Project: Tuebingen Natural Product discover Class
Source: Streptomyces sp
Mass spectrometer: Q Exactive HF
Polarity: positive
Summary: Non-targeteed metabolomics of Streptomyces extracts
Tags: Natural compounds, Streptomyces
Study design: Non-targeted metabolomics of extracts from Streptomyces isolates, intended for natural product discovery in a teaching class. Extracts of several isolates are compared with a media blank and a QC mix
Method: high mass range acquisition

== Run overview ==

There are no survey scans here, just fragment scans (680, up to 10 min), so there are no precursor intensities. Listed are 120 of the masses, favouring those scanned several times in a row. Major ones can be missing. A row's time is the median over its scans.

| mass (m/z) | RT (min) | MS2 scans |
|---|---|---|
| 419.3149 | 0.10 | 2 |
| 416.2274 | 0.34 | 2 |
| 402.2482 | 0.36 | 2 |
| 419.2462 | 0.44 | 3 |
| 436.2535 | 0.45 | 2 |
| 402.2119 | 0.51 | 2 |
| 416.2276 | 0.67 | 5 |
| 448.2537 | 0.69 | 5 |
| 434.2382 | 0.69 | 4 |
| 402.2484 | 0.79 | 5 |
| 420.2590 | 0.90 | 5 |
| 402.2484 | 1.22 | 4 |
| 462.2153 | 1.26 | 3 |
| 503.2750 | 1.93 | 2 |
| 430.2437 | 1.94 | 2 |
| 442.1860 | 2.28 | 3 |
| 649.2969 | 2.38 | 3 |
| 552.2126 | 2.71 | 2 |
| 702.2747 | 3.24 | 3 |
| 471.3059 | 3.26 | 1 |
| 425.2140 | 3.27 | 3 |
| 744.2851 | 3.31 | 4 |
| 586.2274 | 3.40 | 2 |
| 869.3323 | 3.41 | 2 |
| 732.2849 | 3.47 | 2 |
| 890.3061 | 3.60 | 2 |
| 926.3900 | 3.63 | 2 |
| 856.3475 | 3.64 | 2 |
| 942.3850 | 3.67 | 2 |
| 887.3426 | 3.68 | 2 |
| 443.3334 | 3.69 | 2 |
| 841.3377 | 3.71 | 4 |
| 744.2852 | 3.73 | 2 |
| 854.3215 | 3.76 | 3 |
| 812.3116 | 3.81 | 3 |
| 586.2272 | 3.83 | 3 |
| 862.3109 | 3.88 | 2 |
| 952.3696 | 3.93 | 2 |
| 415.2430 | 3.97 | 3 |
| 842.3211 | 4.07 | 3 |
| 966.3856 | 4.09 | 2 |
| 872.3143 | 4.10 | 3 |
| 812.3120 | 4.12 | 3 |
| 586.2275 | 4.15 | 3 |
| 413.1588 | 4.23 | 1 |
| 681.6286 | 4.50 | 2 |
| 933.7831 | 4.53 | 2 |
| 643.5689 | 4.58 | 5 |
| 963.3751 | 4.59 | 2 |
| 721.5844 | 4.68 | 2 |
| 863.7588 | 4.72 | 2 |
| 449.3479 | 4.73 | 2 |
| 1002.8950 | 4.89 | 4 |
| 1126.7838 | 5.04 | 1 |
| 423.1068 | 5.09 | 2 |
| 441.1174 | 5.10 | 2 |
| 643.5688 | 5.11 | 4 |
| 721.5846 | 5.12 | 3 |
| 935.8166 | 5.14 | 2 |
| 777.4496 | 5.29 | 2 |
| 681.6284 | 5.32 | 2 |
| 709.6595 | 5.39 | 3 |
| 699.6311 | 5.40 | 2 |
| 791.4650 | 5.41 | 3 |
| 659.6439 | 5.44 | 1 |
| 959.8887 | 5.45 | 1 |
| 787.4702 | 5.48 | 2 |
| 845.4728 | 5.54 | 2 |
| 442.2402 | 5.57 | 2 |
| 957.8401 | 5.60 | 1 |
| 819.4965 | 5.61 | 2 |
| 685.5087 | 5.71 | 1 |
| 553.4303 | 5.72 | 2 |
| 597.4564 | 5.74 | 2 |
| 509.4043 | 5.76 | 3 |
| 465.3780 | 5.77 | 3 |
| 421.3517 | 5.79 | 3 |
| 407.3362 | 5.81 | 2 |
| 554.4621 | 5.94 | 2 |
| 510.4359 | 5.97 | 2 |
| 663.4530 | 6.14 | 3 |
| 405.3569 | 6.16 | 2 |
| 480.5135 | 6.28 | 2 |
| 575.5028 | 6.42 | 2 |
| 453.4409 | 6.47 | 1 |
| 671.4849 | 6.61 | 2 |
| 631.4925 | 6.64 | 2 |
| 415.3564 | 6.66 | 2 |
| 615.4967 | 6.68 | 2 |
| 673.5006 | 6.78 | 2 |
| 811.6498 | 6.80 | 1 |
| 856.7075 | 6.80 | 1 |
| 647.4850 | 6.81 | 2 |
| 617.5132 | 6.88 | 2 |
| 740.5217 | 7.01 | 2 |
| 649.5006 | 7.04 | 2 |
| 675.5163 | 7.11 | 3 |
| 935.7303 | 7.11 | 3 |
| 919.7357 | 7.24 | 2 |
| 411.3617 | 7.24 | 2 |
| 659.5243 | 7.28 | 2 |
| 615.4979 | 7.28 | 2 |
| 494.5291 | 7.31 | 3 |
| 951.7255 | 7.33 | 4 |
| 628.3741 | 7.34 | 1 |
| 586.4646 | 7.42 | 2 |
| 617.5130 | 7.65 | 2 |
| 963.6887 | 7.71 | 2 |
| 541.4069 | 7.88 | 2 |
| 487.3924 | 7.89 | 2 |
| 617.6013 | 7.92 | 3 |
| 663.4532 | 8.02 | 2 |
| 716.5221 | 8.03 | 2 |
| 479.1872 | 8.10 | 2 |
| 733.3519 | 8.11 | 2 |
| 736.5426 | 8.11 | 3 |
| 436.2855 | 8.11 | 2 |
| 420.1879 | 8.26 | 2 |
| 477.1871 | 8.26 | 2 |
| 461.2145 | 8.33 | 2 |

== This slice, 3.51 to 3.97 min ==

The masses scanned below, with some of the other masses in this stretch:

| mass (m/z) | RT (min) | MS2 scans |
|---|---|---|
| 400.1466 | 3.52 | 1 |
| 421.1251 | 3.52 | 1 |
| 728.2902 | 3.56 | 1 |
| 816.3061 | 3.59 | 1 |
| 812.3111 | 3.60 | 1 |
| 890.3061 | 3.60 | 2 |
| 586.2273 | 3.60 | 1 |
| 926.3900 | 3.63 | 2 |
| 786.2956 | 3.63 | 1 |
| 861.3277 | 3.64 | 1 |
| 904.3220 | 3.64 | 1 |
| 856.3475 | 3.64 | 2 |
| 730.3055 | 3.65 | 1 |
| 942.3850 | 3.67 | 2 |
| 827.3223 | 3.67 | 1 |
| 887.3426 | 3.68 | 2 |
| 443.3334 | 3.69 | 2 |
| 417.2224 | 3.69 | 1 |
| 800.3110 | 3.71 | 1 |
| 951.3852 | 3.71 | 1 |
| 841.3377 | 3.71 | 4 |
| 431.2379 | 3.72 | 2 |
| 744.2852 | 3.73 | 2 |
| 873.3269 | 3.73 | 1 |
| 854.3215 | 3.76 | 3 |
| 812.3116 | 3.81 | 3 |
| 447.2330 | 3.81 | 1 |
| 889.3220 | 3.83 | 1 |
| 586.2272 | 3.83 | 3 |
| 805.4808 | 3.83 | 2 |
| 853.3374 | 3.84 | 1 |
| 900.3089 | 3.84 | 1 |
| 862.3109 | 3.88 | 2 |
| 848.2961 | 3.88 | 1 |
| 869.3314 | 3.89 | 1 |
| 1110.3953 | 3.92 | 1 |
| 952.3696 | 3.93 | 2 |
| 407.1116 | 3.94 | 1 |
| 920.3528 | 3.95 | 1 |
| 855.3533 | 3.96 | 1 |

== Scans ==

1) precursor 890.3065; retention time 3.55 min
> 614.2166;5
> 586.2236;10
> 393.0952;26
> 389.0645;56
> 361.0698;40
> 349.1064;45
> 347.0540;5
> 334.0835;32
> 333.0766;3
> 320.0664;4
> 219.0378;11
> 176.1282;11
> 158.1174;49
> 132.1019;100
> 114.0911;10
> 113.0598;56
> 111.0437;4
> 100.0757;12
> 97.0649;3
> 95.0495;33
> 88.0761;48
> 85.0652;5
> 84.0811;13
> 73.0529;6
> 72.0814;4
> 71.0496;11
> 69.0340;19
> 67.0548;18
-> By mass alone: 158.1174 C8H16NO2+, 132.1019 C6H14NO2+, 114.0911 C6H12NO+, 113.0598 C6H9O2+, 100.0757 C5H10NO+, 95.0495 C6H7O+, 88.0761 C4H10NO+, 84.0811 C5H10N+, 71.0496 C4H7O+, 69.0340 C4H5O+, 67.0548 C5H7+.

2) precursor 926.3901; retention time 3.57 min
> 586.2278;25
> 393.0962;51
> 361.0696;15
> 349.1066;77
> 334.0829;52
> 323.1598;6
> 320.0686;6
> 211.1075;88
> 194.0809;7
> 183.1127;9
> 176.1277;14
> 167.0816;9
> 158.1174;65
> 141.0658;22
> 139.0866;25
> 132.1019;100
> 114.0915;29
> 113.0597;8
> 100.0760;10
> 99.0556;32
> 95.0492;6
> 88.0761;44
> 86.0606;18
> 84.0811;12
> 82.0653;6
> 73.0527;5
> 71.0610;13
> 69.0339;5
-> By mass alone: 167.0816 C8H11N2O2+, 158.1174 C8H16NO2+, 141.0658 C6H9N2O2+, 139.0866 C7H11N2O+, 132.1019 C6H14NO2+, 114.0915 C6H12NO+, 113.0597 C6H9O2+, 100.0760 C5H10NO+, 99.0556 C4H7N2O+, 95.0492 C6H7O+, 88.0761 C4H10NO+, 86.0606 C4H8NO+, 84.0811 C5H10N+, 82.0653 C5H8N+, 69.0339 C4H5O+.

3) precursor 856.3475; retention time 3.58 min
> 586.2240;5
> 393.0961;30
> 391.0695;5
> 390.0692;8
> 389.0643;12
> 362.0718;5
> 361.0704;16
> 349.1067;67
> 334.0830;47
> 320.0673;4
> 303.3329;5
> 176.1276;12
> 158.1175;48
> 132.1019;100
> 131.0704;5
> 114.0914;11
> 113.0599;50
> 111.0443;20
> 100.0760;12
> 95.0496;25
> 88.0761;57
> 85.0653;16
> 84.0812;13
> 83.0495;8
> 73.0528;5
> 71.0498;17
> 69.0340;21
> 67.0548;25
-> By mass alone: 158.1175 C8H16NO2+, 132.1019 C6H14NO2+, 114.0914 C6H12NO+, 113.0599 C6H9O2+, 111.0443 C6H7O2+, 100.0760 C5H10NO+, 95.0496 C6H7O+, 88.0761 C4H10NO+, 85.0653 C5H9O+, 84.0812 C5H10N+, 83.0495 C5H7O+, 69.0340 C4H5O+.

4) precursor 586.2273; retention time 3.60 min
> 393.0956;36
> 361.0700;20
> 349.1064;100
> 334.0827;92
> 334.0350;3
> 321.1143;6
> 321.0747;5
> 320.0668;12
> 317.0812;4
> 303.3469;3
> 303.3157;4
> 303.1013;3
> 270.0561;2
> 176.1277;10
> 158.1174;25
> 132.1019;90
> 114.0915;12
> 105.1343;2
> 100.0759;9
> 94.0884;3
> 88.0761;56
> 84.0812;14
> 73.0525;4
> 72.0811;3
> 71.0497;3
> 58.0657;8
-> Composition C30H36NO11+; not identified further.

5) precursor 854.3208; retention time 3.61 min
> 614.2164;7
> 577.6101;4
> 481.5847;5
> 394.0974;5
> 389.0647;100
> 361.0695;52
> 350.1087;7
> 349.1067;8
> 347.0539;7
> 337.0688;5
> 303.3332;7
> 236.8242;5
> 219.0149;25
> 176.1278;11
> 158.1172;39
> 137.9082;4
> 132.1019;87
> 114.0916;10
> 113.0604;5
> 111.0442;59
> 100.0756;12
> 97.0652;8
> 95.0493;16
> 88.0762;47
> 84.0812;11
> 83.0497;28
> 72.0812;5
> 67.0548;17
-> Composition C43H52NO17+; not identified further. (p = 0.94). Class: Anthracyclines.
Assigned peaks:
394.0974: C14H20NO12+
350.1087: C13H20NO10+
349.1067: C21H17O5+
176.1278: C8H18NO3+
158.1172: C8H16NO2+
132.1019: C6H14NO2+
114.0916: C6H12NO+
113.0604: C6H9O2+
111.0442: C6H7O2+
100.0756: C5H10NO+
97.0652: C6H9O+
95.0493: C6H7O+
88.0762: C4H10NO+
84.0812: C5H10N+
83.0497: C5H7O+
72.0812: C4H10N+
67.0548: C5H7+

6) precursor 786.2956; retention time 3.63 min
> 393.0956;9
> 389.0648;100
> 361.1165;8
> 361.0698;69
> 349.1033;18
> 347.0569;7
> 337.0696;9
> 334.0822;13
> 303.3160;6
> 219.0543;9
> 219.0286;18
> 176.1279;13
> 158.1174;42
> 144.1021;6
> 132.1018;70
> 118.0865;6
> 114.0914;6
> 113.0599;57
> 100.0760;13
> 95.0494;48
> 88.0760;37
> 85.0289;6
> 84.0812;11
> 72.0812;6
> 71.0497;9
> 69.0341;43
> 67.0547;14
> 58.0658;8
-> Likely formula C39H47NO16 ([M+H]+, ion C39H48NO16+). (p = 0.98).
Assigned peaks:
219.0286: C11H7O5+
176.1279: C8H18NO3+
158.1174: C8H16NO2+
144.1021: C7H14NO2+
132.1018: C6H14NO2+
118.0865: C5H12NO2+
114.0914: C6H12NO+
113.0599: C6H9O2+
100.0760: C5H10NO+
95.0494: C6H7O+
88.0760: C4H10NO+
85.0289: C4H5O2+
84.0812: C5H10N+
72.0812: C4H10N+
71.0497: C4H7O+
69.0341: C4H5O+
67.0547: C5H7+
58.0658: C3H8N+

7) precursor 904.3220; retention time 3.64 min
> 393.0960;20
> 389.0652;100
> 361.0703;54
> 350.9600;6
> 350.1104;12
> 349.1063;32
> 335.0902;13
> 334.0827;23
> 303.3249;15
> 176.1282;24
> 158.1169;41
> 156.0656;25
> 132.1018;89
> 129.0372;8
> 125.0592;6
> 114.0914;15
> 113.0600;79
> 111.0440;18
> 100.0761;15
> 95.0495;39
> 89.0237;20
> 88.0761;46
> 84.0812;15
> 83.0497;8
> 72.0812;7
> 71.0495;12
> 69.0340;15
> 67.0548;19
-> By mass alone: 156.0656 C7H10NO3+, 132.1018 C6H14NO2+, 114.0914 C6H12NO+, 113.0600 C6H9O2+, 111.0440 C6H7O2+, 100.0761 C5H10NO+, 95.0495 C6H7O+, 89.0237 C3H5O3+, 88.0761 C4H10NO+, 84.0812 C5H10N+, 72.0812 C4H10N+, 71.0495 C4H7O+, 69.0340 C4H5O+.

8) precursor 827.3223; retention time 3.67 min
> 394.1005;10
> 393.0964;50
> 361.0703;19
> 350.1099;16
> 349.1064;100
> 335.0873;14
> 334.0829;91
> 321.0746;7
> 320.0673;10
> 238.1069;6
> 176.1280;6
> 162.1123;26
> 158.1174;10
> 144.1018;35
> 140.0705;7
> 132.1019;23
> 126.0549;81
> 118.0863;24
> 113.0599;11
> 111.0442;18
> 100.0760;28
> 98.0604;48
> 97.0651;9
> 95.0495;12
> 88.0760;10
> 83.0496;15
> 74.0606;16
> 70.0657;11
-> Composition C41H51N2O16+; not identified further. Another ion of the same compound would help confirm this. (p = 0.90).
Assigned peaks:
393.0964: C22H17O7+
361.0703: C21H13O6+
238.1069: C12H16NO4+
176.1280: C8H18NO3+
162.1123: C7H16NO3+
158.1174: C8H16NO2+
144.1018: C7H14NO2+
140.0705: C7H10NO2+
132.1019: C6H14NO2+
126.0549: C6H8NO2+
118.0863: C5H12NO2+
113.0599: C6H9O2+
111.0442: C6H7O2+
100.0760: C5H10NO+
98.0604: C5H8NO+
97.0651: C6H9O+
95.0495: C6H7O+
88.0760: C4H10NO+
83.0496: C5H7O+
74.0606: C3H8NO+
70.0657: C4H8N+

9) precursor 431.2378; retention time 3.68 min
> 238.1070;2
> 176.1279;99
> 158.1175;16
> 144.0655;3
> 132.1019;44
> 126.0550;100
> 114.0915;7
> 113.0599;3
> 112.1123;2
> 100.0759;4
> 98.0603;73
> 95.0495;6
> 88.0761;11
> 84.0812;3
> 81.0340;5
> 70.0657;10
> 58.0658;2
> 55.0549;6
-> Tentative formulas, best first: C20H35N2O8+, score 0.21. By mass alone: 158.1175 C8H16NO2+, 132.1019 C6H14NO2+, 126.0550 C6H8NO2+, 114.0915 C6H12NO+, 98.0603 C5H8NO+, 95.0495 C6H7O+, 88.0761 C4H10NO+, 70.0657 C4H8N+.

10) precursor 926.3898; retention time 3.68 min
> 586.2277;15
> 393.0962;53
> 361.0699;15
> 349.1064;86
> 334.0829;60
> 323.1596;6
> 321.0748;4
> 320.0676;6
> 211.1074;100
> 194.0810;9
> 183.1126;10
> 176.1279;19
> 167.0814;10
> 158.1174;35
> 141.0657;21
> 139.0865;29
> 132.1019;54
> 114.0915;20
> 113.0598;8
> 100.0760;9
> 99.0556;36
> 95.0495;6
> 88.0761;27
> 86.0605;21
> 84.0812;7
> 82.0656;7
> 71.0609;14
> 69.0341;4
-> By mass alone: 167.0814 C8H11N2O2+, 158.1174 C8H16NO2+, 141.0657 C6H9N2O2+, 139.0865 C7H11N2O+, 132.1019 C6H14NO2+, 114.0915 C6H12NO+, 113.0598 C6H9O2+, 100.0760 C5H10NO+, 99.0556 C4H7N2O+, 95.0495 C6H7O+, 88.0761 C4H10NO+, 86.0605 C4H8NO+, 84.0812 C5H10N+, 82.0656 C5H8N+, 71.0609 C3H7N2+.

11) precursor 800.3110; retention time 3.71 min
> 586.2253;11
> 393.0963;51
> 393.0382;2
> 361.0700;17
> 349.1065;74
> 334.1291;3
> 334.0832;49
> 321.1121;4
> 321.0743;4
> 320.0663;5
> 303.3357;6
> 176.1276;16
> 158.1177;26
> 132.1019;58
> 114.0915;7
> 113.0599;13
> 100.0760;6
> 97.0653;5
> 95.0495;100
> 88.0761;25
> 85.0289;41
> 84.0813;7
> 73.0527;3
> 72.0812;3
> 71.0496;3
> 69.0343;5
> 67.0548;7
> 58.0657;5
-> Likely formula C40H49NO16 ([M+H]+, ion C40H50NO16+). (p = 0.99).
Assigned peaks:
586.2253: C27H38O14+•
393.0963: C22H17O7+
349.1065: C21H17O5+
334.0832: C20H14O5+•
176.1276: C8H18NO3+
158.1177: C8H16NO2+
132.1019: C6H14NO2+
114.0915: C6H12NO+
113.0599: C6H9O2+
100.0760: C5H10NO+
97.0653: C6H9O+
95.0495: C6H7O+
88.0761: C4H10NO+
85.0289: C4H5O2+
84.0813: C5H10N+
69.0343: C4H5O+
67.0548: C5H7+
58.0657: C3H8N+

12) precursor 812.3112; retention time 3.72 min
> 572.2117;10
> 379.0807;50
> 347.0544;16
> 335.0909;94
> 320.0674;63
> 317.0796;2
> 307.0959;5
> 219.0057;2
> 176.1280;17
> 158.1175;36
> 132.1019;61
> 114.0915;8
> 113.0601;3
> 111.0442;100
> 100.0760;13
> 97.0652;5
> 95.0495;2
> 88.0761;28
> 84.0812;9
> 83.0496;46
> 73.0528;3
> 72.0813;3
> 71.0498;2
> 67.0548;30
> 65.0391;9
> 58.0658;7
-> Likely formula C41H49NO16 ([M+H]+, ion C41H50NO16+). (p = 0.98).
Ranked candidates for C41H49NO16 [M+H]+:
1-Hydroxyauramycin B, COC(=O)C1c2cc3c(c(O)c2C(OC2CC(N(C)C)C(OC4CC5OC6CC(=O)C(C)OC6OC5C(C)O4)C(C)O2)CC1(C)O)C(=O)c1c(O)ccc(O)c1C3=O, p=43%
COC(=O)C1c2c(O)c3c(c(O)c2C(OC2CC(N(C)C)C(OC4CC5OC6CC(=O)C(C)OC6OC5C(C)O4)C(C)O2)CC1(C)O)C(=O)c1c(O)cccc1C3=O, p=5%
none of these, p=52%
Assigned peaks:
572.2117: C26H36O14+•
379.0807: C21H15O7+
347.0544: C20H11O6+
335.0909: C20H15O5+
320.0674: C19H12O5+•
176.1280: C8H18NO3+
158.1175: C8H16NO2+
132.1019: C6H14NO2+
114.0915: C6H12NO+
111.0442: C6H7O2+
100.0760: C5H10NO+
97.0652: C6H9O+
88.0761: C4H10NO+
84.0812: C5H10N+
83.0496: C5H7O+
67.0548: C5H7+
65.0391: C5H5+
58.0658: C3H8N+

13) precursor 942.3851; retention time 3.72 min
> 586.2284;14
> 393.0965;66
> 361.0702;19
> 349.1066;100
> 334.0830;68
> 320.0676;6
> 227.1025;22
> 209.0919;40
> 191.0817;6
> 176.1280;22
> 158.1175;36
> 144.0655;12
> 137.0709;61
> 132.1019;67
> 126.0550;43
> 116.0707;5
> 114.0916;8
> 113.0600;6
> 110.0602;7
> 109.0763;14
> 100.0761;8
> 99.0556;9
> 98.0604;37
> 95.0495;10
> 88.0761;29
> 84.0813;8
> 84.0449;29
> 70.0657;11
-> By mass alone: 158.1175 C8H16NO2+, 144.0655 C6H10NO3+, 137.0709 C7H9N2O+, 132.1019 C6H14NO2+, 126.0550 C6H8NO2+, 116.0707 C5H10NO2+, 114.0916 C6H12NO+, 113.0600 C6H9O2+, 110.0602 C6H8NO+, 109.0763 C6H9N2+, 100.0761 C5H10NO+, 99.0556 C4H7N2O+, 98.0604 C5H8NO+, 95.0495 C6H7O+, 88.0761 C4H10NO+, 84.0813 C5H10N+, 84.0449 C4H6NO+. Possible markers: 84.0449 (glutamate or glutamine fragment).

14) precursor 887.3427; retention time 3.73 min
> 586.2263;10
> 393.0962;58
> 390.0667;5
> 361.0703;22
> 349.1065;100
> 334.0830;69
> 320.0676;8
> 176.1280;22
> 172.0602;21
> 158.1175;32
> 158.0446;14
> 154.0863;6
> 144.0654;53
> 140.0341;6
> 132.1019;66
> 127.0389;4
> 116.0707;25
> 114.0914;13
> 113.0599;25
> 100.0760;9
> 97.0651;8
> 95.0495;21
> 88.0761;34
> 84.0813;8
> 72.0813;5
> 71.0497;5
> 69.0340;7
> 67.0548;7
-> By mass alone: 158.1175 C8H16NO2+, 154.0863 C8H12NO2+, 144.0654 C6H10NO3+, 140.0341 C6H6NO3+, 132.1019 C6H14NO2+, 116.0707 C5H10NO2+, 114.0914 C6H12NO+, 113.0599 C6H9O2+, 100.0760 C5H10NO+, 97.0651 C6H9O+, 95.0495 C6H7O+, 88.0761 C4H10NO+, 84.0813 C5H10N+, 71.0497 C4H7O+, 69.0340 C4H5O+.

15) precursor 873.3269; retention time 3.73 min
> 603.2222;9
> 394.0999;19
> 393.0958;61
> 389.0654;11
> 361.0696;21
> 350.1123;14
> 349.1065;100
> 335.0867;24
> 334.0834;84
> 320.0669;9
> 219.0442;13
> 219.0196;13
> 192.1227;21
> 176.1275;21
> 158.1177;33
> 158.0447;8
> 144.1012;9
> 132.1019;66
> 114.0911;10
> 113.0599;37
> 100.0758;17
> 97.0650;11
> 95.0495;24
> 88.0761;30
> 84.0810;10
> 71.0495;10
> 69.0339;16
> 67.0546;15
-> By mass alone: 158.1177 C8H16NO2+, 158.0447 C6H8NO4+, 132.1019 C6H14NO2+, 114.0911 C6H12NO+, 113.0599 C6H9O2+, 100.0758 C5H10NO+, 97.0650 C6H9O+, 95.0495 C6H7O+, 88.0761 C4H10NO+, 84.0810 C5H10N+, 71.0495 C4H7O+, 69.0339 C4H5O+, 67.0546 C5H7+.

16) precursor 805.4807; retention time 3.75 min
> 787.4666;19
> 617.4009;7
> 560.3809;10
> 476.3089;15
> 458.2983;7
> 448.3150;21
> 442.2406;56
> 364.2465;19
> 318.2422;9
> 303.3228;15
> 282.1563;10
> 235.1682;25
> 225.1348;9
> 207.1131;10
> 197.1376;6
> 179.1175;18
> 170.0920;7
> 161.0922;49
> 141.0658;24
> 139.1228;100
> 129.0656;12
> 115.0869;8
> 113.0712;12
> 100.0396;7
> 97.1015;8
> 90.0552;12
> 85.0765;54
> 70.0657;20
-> Likely formula C39H64N8O10 ([M+H]+, ion C39H65N8O10+). (p = 0.74).
Assigned peaks:
617.4009: C31H57N2O10+
476.3089: C21H42N5O7+
458.2983: C21H40N5O6+
364.2465: C17H30N7O2+
303.3228: C15H39N6+
282.1563: C12H20N5O3+
235.1682: C13H21N3O+•
225.1348: C10H17N4O2+
207.1131: C11H15N2O2+
179.1175: C10H15N2O+
170.0920: C7H12N3O2+
161.0922: C6H13N2O3+
141.0658: C6H9N2O2+
139.1228: C8H15N2+
129.0656: C5H9N2O2+
115.0869: C5H11N2O+
113.0712: C5H9N2O+
100.0396: C4H6NO2+
97.1015: C7H13+
90.0552: C3H8NO2+
85.0765: C4H9N2+
70.0657: C4H8N+

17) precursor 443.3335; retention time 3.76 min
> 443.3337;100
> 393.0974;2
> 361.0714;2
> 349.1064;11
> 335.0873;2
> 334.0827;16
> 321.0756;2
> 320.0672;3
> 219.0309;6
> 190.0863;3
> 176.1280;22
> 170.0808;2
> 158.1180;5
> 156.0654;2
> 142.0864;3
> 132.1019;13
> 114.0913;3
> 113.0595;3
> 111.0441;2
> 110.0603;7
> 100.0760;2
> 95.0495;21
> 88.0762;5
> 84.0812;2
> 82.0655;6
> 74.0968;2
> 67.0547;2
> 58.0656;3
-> By mass alone: 158.1180 C8H16NO2+, 156.0654 C7H10NO3+, 142.0864 C7H12NO2+, 132.1019 C6H14NO2+, 114.0913 C6H12NO+, 113.0595 C6H9O2+, 111.0441 C6H7O2+, 110.0603 C6H8NO+, 100.0760 C5H10NO+, 95.0495 C6H7O+, 88.0762 C4H10NO+, 84.0812 C5H10N+, 82.0655 C5H8N+, 74.0968 C4H12N+, 67.0547 C5H7+, 58.0656 C3H8N+.

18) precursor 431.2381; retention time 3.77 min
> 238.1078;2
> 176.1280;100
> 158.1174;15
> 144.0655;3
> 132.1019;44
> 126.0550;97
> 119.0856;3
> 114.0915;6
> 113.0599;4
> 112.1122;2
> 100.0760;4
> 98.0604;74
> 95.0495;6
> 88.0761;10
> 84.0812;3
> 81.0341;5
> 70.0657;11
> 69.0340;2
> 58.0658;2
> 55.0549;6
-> Tentative formulas, best first: C20H35N2O8+, score 0.50. By mass alone: 158.1174 C8H16NO2+, 132.1019 C6H14NO2+, 126.0550 C6H8NO2+, 114.0915 C6H12NO+, 98.0604 C5H8NO+, 95.0495 C6H7O+, 88.0761 C4H10NO+.

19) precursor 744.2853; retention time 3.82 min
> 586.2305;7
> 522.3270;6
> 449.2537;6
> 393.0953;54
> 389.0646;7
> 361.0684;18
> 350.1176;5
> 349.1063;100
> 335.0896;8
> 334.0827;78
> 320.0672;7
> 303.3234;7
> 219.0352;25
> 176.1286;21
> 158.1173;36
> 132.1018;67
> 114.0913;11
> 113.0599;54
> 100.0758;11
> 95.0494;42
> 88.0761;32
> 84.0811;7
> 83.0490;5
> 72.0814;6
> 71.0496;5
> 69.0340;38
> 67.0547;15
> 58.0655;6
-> Likely formula C37H45NO15 ([M+H]+, ion C37H46NO15+). (p = 0.94).
Assigned peaks:
586.2305: C30H36NO11+
449.2537: C25H37O7+
350.1176: C24H16NO2+
176.1286: C8H18NO3+
158.1173: C8H16NO2+
132.1018: C6H14NO2+
114.0913: C6H12NO+
113.0599: C6H9O2+
100.0758: C5H10NO+
95.0494: C6H7O+
88.0761: C4H10NO+
84.0811: C5H10N+
83.0490: C5H7O+
72.0814: C4H10N+
71.0496: C4H7O+
69.0340: C4H5O+
67.0547: C5H7+
58.0655: C3H8N+

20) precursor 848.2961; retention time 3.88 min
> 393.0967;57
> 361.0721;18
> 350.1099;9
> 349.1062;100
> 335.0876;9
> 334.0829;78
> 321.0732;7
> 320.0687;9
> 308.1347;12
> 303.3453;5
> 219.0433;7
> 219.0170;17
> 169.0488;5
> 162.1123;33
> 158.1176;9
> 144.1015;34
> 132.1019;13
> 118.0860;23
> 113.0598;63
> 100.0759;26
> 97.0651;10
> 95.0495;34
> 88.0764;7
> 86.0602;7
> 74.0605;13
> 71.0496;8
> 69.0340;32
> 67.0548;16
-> By mass alone: 162.1123 C7H16NO3+, 158.1176 C8H16NO2+, 132.1019 C6H14NO2+, 118.0860 C5H12NO2+, 113.0598 C6H9O2+, 100.0759 C5H10NO+, 97.0651 C6H9O+, 95.0495 C6H7O+, 86.0602 C4H8NO+, 74.0605 C3H8NO+, 71.0496 C4H7O+, 69.0340 C4H5O+, 67.0548 C5H7+.

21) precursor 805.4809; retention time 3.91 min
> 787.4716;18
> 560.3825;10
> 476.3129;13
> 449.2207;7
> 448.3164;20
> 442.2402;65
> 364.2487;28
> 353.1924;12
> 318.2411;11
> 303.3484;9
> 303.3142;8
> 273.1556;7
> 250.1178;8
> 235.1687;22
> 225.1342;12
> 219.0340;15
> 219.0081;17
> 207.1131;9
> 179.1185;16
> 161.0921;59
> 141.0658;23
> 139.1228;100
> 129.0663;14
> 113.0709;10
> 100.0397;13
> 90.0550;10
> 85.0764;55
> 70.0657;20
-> Likely formula C39H64N8O10 ([M+H]+, ion C39H65N8O10+). (p = 0.73).
Assigned peaks:
787.4716: C39H63N8O9+ (H2O lost)
364.2487: C21H34NO4+
353.1924: C14H29N2O8+
318.2411: C16H28N7+
273.1556: C11H21N4O4+
235.1687: C15H23O2+
207.1131: C11H15N2O2+
179.1185: C10H15N2O+
161.0921: C6H13N2O3+
141.0658: C6H9N2O2+
139.1228: C8H15N2+
129.0663: C5H9N2O2+
113.0709: C5H9N2O+
100.0397: C4H6NO2+
90.0550: C3H8NO2+
85.0764: C4H9N2+
70.0657: C4H8N+

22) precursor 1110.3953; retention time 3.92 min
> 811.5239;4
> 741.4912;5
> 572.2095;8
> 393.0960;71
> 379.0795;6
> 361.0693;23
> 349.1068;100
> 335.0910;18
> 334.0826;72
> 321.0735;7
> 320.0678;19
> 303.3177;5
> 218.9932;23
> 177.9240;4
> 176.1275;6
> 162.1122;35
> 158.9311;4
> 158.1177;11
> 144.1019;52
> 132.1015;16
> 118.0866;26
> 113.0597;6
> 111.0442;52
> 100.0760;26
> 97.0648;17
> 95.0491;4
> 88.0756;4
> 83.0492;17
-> By mass alone: 162.1122 C7H16NO3+, 158.1177 C8H16NO2+, 144.1019 C7H14NO2+, 118.0866 C5H12NO2+, 113.0597 C6H9O2+, 111.0442 C6H7O2+, 100.0760 C5H10NO+, 97.0648 C6H9O+, 83.0492 C5H7O+.

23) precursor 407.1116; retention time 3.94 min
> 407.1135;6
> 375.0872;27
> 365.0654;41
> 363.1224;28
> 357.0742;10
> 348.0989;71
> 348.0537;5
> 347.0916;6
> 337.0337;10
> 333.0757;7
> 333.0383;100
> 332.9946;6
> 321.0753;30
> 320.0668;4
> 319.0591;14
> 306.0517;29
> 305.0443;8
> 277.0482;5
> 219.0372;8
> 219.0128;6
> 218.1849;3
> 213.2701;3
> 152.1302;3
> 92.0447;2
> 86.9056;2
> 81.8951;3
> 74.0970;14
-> Tentative formulas, best first: C15H23N2O9S+, score 0.66. Under C15H23N2O9S+: assigned product ions: 375.0872 C14H19N2O8S+, 365.0654 C12H17N2O9S+, 363.1224 C14H23N2O7S+, 347.0916 C13H19N2O7S+, 337.0337 C10H13N2O9S+, 333.0757 C12H17N2O7S+, 333.0383 C11H13N2O8S+, 321.0753 C11H17N2O7S+, 319.0591 C11H15N2O7S+, 305.0443 C10H13N2O7S+, 74.0970 C4H12N+. Neutral losses: CH4O to 375.0872, C3H6 to 365.0654, CO2 to 363.1224.

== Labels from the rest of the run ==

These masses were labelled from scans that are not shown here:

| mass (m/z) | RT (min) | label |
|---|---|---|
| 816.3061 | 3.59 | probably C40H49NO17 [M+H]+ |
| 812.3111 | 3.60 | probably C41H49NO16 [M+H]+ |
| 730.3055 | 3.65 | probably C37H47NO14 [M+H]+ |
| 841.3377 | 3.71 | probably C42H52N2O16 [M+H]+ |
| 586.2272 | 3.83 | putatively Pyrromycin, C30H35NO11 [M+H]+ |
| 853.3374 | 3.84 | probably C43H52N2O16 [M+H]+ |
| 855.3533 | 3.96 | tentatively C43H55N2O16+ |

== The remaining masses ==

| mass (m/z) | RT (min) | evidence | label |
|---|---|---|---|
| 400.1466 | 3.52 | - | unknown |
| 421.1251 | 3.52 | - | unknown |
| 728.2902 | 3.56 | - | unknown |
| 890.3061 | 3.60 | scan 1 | unknown |
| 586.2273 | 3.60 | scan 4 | probably C30H36NO11+ |
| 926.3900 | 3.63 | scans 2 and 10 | unknown |
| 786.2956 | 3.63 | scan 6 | probably C39H47NO16 [M+H]+ |
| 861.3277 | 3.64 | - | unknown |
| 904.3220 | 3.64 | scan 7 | unknown |
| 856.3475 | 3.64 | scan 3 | unknown |
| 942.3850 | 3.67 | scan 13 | unknown |
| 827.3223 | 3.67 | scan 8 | probably C41H51N2O16+ |
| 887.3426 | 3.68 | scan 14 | unknown |
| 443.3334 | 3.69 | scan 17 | unknown |
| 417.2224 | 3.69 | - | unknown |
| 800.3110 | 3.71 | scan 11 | probably C40H49NO16 [M+H]+ |
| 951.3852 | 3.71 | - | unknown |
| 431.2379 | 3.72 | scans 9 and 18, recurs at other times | unknown (perhaps background, or a peak's tail) |
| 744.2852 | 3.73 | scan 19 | probably C37H45NO15 [M+H]+ |
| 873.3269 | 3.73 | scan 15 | unknown |
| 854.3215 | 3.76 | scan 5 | C43H52NO17+ |
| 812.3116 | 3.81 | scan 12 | probably C41H49NO16 [M+H]+ |
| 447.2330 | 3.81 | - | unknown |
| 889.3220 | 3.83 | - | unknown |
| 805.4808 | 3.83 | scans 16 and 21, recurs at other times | probably C39H64N8O10 [M+H]+ (perhaps background, or a peak's tail) |
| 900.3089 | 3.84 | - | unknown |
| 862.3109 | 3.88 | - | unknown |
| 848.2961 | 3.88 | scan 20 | unknown |
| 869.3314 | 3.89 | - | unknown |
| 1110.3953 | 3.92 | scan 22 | unknown |
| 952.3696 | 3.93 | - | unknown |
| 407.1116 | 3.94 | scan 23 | unknown |
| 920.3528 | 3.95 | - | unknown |